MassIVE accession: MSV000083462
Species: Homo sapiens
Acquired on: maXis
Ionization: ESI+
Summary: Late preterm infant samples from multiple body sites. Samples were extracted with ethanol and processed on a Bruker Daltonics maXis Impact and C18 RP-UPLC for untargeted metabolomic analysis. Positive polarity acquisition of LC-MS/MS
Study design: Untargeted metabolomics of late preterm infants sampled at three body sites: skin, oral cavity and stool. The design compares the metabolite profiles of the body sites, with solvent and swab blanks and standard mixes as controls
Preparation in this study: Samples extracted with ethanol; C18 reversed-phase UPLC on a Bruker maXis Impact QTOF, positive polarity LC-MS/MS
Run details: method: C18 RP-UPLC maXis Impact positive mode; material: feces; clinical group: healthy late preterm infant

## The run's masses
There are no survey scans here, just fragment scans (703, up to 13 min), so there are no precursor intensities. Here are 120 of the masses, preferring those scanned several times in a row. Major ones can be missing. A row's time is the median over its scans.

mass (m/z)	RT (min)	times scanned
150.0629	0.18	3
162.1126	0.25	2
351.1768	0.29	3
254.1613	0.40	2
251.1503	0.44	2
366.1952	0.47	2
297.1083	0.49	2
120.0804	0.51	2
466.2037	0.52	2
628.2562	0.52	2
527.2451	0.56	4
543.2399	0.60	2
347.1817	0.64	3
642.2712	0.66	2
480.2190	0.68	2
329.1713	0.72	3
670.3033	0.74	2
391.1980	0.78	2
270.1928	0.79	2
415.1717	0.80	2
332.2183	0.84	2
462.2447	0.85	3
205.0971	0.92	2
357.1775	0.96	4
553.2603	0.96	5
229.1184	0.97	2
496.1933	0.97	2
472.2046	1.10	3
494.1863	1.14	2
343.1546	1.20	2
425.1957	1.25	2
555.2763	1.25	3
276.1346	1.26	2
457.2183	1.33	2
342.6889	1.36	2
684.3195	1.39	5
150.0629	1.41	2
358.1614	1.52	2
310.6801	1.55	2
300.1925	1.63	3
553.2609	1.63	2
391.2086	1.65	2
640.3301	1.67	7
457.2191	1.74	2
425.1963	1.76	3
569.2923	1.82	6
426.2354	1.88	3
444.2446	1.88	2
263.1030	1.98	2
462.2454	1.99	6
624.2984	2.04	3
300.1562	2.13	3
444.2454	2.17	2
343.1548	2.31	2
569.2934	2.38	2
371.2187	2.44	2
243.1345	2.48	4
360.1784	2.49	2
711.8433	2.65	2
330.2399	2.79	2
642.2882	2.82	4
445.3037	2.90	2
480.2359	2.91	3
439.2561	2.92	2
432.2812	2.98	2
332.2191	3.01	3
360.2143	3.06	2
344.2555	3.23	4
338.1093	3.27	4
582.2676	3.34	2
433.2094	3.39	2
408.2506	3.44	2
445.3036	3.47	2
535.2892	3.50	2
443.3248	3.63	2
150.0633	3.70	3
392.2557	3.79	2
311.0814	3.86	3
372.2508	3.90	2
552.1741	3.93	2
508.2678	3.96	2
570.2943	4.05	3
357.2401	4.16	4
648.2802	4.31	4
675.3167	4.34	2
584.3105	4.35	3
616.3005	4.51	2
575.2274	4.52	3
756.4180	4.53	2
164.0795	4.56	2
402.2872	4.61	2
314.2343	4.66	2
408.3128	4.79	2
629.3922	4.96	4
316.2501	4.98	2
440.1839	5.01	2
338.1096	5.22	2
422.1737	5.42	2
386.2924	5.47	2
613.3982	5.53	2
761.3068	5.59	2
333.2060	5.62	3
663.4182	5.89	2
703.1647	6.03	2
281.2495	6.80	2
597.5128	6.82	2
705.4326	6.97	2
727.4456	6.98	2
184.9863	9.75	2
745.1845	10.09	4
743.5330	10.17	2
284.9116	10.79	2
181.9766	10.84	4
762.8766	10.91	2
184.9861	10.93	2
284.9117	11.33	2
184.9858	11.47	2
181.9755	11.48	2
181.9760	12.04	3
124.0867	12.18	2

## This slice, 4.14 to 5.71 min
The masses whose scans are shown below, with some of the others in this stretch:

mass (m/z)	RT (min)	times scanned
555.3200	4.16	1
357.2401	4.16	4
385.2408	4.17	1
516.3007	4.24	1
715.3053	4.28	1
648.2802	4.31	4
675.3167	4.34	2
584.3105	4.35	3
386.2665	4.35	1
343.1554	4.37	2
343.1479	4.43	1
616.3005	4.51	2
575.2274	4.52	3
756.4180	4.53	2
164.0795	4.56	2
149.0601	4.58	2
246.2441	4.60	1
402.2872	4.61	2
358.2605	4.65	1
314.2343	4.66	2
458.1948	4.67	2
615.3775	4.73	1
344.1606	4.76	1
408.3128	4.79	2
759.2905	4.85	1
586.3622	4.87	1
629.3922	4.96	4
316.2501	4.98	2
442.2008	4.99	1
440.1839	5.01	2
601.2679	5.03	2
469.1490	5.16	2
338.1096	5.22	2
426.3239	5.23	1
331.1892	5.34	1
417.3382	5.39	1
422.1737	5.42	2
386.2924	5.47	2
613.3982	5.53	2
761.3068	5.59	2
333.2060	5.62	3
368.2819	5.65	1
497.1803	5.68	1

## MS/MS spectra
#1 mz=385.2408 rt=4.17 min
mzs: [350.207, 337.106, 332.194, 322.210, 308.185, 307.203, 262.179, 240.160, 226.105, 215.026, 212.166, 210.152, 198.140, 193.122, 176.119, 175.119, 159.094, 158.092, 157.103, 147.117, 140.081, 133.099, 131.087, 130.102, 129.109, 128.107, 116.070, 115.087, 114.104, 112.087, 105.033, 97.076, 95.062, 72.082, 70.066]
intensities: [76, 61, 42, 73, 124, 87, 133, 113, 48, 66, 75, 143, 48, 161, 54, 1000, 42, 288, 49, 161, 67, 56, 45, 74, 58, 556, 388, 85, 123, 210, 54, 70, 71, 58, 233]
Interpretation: Small ions: 116.070 C5H10NO2+, 115.087 C5H11N2O+, 95.062 C5H7N2+, 72.082 C4H10N+, 70.066 C4H8N+.

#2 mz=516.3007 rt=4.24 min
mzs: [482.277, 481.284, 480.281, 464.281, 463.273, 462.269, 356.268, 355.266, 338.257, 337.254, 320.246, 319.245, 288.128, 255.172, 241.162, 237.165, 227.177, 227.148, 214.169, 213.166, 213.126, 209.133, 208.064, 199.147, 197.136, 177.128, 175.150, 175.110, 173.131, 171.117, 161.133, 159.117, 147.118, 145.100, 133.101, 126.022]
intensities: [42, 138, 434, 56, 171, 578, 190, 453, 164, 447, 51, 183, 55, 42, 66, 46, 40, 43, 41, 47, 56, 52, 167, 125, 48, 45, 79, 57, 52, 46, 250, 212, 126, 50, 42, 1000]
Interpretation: Ion C26H46NO7S+, likely [M+H]+ of C26H45NO7S; structure open. (p = 0.97). Likely class: Steroids and steroid derivatives.
Peak assignments:
  480.281 C26H42NO5S+ loss of 2 H2O
  462.269 C26H40NO4S+ loss of 3 H2O
  288.128 C13H22NO4S+
  227.148 C13H23OS+
  213.126 C15H17O+
  209.133 C16H17+
  208.064 C7H14NO4S+
  199.147 C15H19+
  197.136 C12H21S+
  177.128 C12H17O+
  175.150 C13H19+
  175.110 C12H15O+
  171.117 C13H15+
  161.133 C12H17+
  159.117 C12H15+
  147.118 C11H15+
  145.100 C11H13+
  133.101 C10H13+
  126.022 C2H8NO3S+

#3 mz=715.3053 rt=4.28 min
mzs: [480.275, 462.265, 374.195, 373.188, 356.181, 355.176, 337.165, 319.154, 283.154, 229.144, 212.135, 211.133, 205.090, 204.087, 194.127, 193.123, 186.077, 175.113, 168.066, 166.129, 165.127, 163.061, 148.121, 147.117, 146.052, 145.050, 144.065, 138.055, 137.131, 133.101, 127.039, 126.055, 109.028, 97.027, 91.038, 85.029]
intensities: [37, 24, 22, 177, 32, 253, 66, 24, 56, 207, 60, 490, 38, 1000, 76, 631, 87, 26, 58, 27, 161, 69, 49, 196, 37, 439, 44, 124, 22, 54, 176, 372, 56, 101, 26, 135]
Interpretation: No annotation.

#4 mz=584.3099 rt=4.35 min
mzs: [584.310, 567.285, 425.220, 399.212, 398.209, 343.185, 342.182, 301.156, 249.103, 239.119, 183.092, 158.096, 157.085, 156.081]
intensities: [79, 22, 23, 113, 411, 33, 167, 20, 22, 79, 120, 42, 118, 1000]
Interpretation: Unassigned.

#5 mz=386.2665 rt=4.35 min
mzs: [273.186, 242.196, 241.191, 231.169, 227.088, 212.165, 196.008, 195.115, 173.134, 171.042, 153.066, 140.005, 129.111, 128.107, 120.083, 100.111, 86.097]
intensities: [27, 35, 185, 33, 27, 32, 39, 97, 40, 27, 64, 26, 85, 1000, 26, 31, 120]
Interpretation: Ion C19H36N3O5+, likely [M+H]+ of C19H35N3O5; structure open. (p = 0.90).
Peak assignments:
  241.191 C13H25N2O2+ loss of C6H11NO3
  173.134 C13H17+
  153.066 C7H9N2O2+
  128.107 C7H14NO+
  86.097 C5H12N+

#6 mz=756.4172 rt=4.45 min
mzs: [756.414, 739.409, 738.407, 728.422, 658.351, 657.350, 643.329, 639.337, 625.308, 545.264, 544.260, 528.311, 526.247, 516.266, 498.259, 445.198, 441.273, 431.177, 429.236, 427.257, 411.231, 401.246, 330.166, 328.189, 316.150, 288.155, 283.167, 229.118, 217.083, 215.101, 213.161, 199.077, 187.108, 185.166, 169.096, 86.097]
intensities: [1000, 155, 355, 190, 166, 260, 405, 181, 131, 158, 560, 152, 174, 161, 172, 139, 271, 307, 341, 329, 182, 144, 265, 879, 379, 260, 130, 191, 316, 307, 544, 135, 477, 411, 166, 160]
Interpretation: Mass differences fit H2O to 738.407, CO to 728.422. Small ions: 86.097 C5H12N+.

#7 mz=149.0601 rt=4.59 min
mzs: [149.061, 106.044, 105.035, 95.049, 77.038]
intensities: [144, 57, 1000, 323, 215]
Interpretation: Ion formula C9H9O2+; adduct and structure open. (p = 0.99).
Peak assignments:
  149.061 precursor
  105.035 C7H5O+ loss of C2H4O
  95.049 C6H7O+ loss of C3H2O
  77.038 C6H5+ loss of C3H4O2
Candidates, with the chance of each:
  2-Hydroxyethyl benzoate, O=C(OCCO)c1ccccc1 as [M+H-H2O]+, p=24%
  Vinyl benzoate, C=COC(=O)c1ccccc1 as [M+H]+, p=16%
  not listed, p=60%

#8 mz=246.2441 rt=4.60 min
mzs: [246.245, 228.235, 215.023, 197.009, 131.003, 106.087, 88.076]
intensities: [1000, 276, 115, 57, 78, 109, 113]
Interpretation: Ion formula C14H32NO2+; adduct and structure open. (p = 0.98).
Peak assignments:
  246.245 precursor
  228.235 C14H30NO+ loss of H2O
  106.087 C4H12NO2+ loss of C10H20
  88.076 C4H10NO+ loss of C10H22O
Candidates, with the chance of each:
  2-[decyl(2-hydroxyethyl)amino]ethanol, CCCCCCCCCCN(CCO)CCO as [M+H]+, p=9%
  Myristic acid, CCCCCCCCCCCCCC(=O)O as [M+NH4]+, p=6%
  not listed, p=85%

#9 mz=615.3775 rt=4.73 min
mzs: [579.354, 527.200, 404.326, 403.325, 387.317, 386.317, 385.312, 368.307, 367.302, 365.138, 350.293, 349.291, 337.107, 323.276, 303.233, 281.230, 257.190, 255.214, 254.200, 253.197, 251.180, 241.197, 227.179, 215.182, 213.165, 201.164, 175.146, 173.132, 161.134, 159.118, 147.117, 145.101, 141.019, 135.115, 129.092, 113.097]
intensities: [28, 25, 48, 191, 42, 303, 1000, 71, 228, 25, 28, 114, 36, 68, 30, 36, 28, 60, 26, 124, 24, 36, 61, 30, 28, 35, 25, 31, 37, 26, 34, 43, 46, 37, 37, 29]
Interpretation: Level 3: related to the [M+H]+ ion of Cholic acid glucuronide, CC(CCC(=O)O)C1CCC2C3C(O)CC4CC(OC5OC(C(=O)O)C(O)C(O)C5O)CCC4(C)C3CC(O)C12C, with +C2H6 (+30.0470 Da). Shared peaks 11, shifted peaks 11. So [M+H]+ of C32H54O11. Treat the relationship as a lead only.
Peak assignments:
  403.325 C26H43O3+
  385.312 C26H41O2+
  303.233 C20H31O2+
  257.190 C18H25O+
  241.197 C18H25+
  227.179 C17H23+
  215.182 C16H23+
  213.165 C16H21+
  201.164 C15H21+
  173.132 C13H17+
  161.134 C12H17+
  159.118 C12H15+
  147.117 C11H15+
  145.101 C11H13+
  141.019 C6H5O4+

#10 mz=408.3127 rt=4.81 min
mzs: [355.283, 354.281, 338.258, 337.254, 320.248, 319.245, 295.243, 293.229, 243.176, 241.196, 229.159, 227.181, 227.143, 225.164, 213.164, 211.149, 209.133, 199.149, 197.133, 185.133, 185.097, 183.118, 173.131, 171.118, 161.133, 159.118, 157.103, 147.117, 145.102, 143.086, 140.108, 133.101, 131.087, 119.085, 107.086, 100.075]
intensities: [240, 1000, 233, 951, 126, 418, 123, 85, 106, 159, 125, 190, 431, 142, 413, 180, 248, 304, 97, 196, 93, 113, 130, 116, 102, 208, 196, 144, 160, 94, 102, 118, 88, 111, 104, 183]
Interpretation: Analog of glycocholic acid (CC(CCC(=O)NCC(=O)O)C1CCC2C3C(O)CC4CC(O)CCC4(C)C3CC(O)C12C); mass difference -58.0055, -C2H2O2. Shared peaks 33, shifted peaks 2. Formula C24H41NO4, [M+H]+. The link is tentative.
Peak assignments:
  354.281 C24H36NO+ loss of 3 H2O
  337.254 C24H33O+
  319.245 C24H31+
  295.243 C22H31+
  293.229 C22H29+
  213.164 C16H21+
  211.149 C16H19+
  209.133 C16H17+
  199.149 C15H19+
  197.133 C15H17+
  185.133 C14H17+
  183.118 C14H15+
  173.131 C13H17+
  171.118 C13H15+
  161.133 C12H17+
  159.118 C12H15+
  157.103 C12H13+
  147.117 C11H15+
  145.102 C11H13+
  143.086 C11H11+
  133.101 C10H13+
  131.087 C10H11+
  119.085 C9H11+
  107.086 C8H11+
  100.075 C5H10NO+

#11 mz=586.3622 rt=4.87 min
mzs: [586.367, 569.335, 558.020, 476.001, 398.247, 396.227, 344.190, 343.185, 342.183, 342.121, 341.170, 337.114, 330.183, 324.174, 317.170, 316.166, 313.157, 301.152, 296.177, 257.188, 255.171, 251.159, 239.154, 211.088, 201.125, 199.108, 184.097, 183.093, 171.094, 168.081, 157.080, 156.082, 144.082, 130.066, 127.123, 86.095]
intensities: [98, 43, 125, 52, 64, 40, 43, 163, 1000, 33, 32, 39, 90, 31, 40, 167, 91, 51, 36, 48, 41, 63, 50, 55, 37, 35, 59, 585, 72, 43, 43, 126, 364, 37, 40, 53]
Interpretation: Tentative composition C31H48N5O6+. (p = 0.53).
Peak assignments:
  586.367 precursor
  569.335 C31H45N4O6+ loss of NH3
  342.183 C19H24N3O3+
  330.183 C18H24N3O3+
  316.166 C17H22N3O3+
  301.152 C12H21N4O5+
  255.171 C13H23N2O3+
  251.159 C10H23N2O5+
  239.154 C16H19N2+
  211.088 C13H11N2O+
  183.093 C12H11N2+
  168.081 C12H10N+
  156.082 C11H10N+
  144.082 C10H10N+
  86.095 C5H12N+

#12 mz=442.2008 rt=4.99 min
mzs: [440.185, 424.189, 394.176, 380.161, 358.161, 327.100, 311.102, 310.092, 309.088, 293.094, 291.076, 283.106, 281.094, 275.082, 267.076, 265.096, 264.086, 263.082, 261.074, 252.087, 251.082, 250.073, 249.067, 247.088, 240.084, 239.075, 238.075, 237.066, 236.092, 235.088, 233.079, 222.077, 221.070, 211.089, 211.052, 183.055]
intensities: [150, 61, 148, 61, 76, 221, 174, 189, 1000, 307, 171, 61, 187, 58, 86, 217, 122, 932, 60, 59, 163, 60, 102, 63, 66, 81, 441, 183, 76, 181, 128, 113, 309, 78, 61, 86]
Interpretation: Ranked ion formulas (unconfirmed): C23H28N3O6+, score 0.51; C21H33NO7P+, score 0.48. If right, neutral C23H27N3O6, [M+H]+. Under C23H28N3O6+: peaks explained: 424.189 C23H26N3O5+, 394.176 C22H24N3O4+, 380.161 C21H22N3O4+, 311.102 C17H15N2O4+, 267.076 C15H11N2O3+, 265.096 C16H13N2O2+, 263.082 C16H11N2O2+, 261.074 C14H13O5+, 251.082 C15H11N2O2+, 250.073 C12H12NO5+, 249.067 C15H9N2O2+, 247.088 C16H11N2O+, 240.084 C18H10N+, 237.066 C14H9N2O2+, 235.088 C15H11N2O+, 222.077 C11H12NO4+, 221.070 C14H9N2O+, 211.052 C12H7N2O2+, 183.055 C11H7N2O+.

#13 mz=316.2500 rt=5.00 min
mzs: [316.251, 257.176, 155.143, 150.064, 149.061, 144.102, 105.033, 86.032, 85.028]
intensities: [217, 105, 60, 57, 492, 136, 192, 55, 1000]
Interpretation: Lipid: CAR 10:0 (C17H33NO4, [M+H]+). The spectrum gives chain length, not branching or attachment site.
Peak assignments:
  316.251 precursor
  257.176 C14H25O4+ loss of C3H9N
  155.143 C10H19O+ loss of C7H15NO3
  149.061 C9H9O2+
  144.102 C7H14NO2+ loss of C10H20O2
  105.033 C7H5O+
  85.028 C4H5O2+

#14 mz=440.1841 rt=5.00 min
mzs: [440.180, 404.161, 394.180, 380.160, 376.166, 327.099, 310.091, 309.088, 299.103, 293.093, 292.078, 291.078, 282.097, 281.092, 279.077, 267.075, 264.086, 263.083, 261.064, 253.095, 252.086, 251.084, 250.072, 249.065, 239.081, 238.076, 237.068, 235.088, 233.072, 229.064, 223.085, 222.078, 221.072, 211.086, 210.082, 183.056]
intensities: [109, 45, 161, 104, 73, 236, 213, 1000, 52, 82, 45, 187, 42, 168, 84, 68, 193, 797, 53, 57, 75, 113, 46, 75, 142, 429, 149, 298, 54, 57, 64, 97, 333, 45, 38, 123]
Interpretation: Ion C23H26N3O6+, likely [M+H]+ of C23H25N3O6; structure open. (p = 0.86).
Peak assignments:
  440.180 precursor
  404.161 C23H22N3O4+ loss of 2 H2O
  394.180 C22H24N3O4+ loss of CH2O2
  380.160 C21H22N3O4+ loss of C2H4O2
  376.166 C22H22N3O3+ loss of CH2O2 + H2O
  327.099 C17H15N2O5+ loss of C6H11NO
  299.103 C16H15N2O4+ loss of C7H11NO2
  293.093 C17H13N2O3+ loss of C6H13NO3
  281.092 C16H13N2O3+ loss of C7H13NO3
  279.077 C16H11N2O3+ loss of C7H15NO3
  267.075 C15H11N2O3+ loss of C8H15NO3
  252.086 C12H14NO5+ loss of C11H12N2O
  250.072 C12H12NO5+ loss of C11H14N2O
  249.065 C15H9N2O2+ loss of C8H17NO4
  235.088 C15H11N2O+
  233.072 C15H9N2O+
  229.064 C17H9O+
  221.072 C14H9N2O+
  211.086 C13H11N2O+
  183.056 C11H7N2O+

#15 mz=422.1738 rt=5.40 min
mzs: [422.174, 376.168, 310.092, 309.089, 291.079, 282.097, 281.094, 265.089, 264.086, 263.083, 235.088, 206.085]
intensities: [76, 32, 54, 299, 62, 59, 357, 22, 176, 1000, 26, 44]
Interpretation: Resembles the [M+H]+ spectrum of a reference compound (CC(C)CC(NC(=O)c1cc(-c2ccccn2)nc2ccccc12)C(=O)O, m/z 364.1656); the precursor differs by +C2H2O2. (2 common, 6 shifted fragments) That gives C23H23N3O5 ([M+H]+). The link is tentative.
Peak assignments:
  422.174 precursor
  376.168 C22H22N3O3+ loss of CH2O2
  263.083 C16H11N2O2+ loss of C7H13NO3
  235.088 C15H11N2O+ loss of C8H13NO4

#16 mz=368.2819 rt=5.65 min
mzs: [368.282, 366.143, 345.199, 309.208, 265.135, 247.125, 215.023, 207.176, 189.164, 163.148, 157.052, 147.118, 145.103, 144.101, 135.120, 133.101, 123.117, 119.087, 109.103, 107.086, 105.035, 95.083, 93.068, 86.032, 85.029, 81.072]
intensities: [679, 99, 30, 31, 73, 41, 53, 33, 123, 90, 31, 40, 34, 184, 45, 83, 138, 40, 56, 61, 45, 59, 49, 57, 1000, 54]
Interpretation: acylcarnitine; CAR 14:2; C21H37NO4; [M+H]+.
Peak assignments:
  368.282 precursor
  189.164 C14H21+ loss of C7H17NO4
  163.148 C12H19+
  144.101 C7H14NO2+
  133.101 C10H13+
  123.117 C9H15+
  109.103 C8H13+
  107.086 C8H11+
  105.035 C7H5O+
  93.068 C7H9+
  85.029 C4H5O2+

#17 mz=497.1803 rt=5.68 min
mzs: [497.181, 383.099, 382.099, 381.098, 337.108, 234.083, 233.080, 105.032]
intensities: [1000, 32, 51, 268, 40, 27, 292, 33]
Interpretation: Ion C25H30NaO9+, likely [M+Na]+ of C25H30O9; structure open. (p = 0.91). Likely class: Benzene and substituted derivatives.
Peak assignments:
  497.181 precursor
  381.098 C19H18NaO7+ loss of C6H12O2
  105.032 C5H6NaO+

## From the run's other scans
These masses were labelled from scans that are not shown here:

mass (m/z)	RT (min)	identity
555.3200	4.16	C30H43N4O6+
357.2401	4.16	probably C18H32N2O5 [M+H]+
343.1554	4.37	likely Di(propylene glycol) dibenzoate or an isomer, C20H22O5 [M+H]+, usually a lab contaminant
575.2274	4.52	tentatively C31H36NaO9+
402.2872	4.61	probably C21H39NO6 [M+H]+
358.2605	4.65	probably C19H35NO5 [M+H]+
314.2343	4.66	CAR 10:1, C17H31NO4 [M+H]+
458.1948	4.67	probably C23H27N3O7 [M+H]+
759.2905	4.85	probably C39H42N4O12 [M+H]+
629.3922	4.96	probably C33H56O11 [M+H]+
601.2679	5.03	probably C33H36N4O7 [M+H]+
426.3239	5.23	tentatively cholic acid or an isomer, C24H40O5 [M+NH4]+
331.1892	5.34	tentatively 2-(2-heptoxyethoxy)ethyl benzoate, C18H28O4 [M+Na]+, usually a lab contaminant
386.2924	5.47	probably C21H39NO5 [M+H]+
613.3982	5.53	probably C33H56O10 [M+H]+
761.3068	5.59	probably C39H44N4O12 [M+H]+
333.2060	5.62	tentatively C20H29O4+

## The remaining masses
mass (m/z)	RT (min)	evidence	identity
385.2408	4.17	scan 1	not assigned
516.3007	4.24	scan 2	probably C26H45NO7S [M+H]+
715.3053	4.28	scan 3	not assigned
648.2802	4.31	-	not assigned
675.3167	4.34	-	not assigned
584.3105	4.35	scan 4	not assigned
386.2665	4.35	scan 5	probably C19H35N3O5 [M+H]+
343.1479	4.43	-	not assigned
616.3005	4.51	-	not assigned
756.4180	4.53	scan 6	not assigned
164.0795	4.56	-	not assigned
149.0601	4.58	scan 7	C9H9O2+
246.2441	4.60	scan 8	C14H32NO2+
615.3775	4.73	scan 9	probably C32H54O11 [M+H]+
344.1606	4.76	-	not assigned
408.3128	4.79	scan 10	probably C24H41NO4 [M+H]+
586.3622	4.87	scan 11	tentatively C31H48N5O6+
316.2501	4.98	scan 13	CAR 10:0, C17H33NO4 [M+H]+
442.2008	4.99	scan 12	not assigned
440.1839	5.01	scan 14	probably C23H25N3O6 [M+H]+
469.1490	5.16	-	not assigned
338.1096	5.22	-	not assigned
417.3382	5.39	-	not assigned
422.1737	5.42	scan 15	probably C23H23N3O5 [M+H]+
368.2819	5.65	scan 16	CAR 14:2, C21H37NO4 [M+H]+
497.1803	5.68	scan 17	probably C25H30O9 [M+Na]+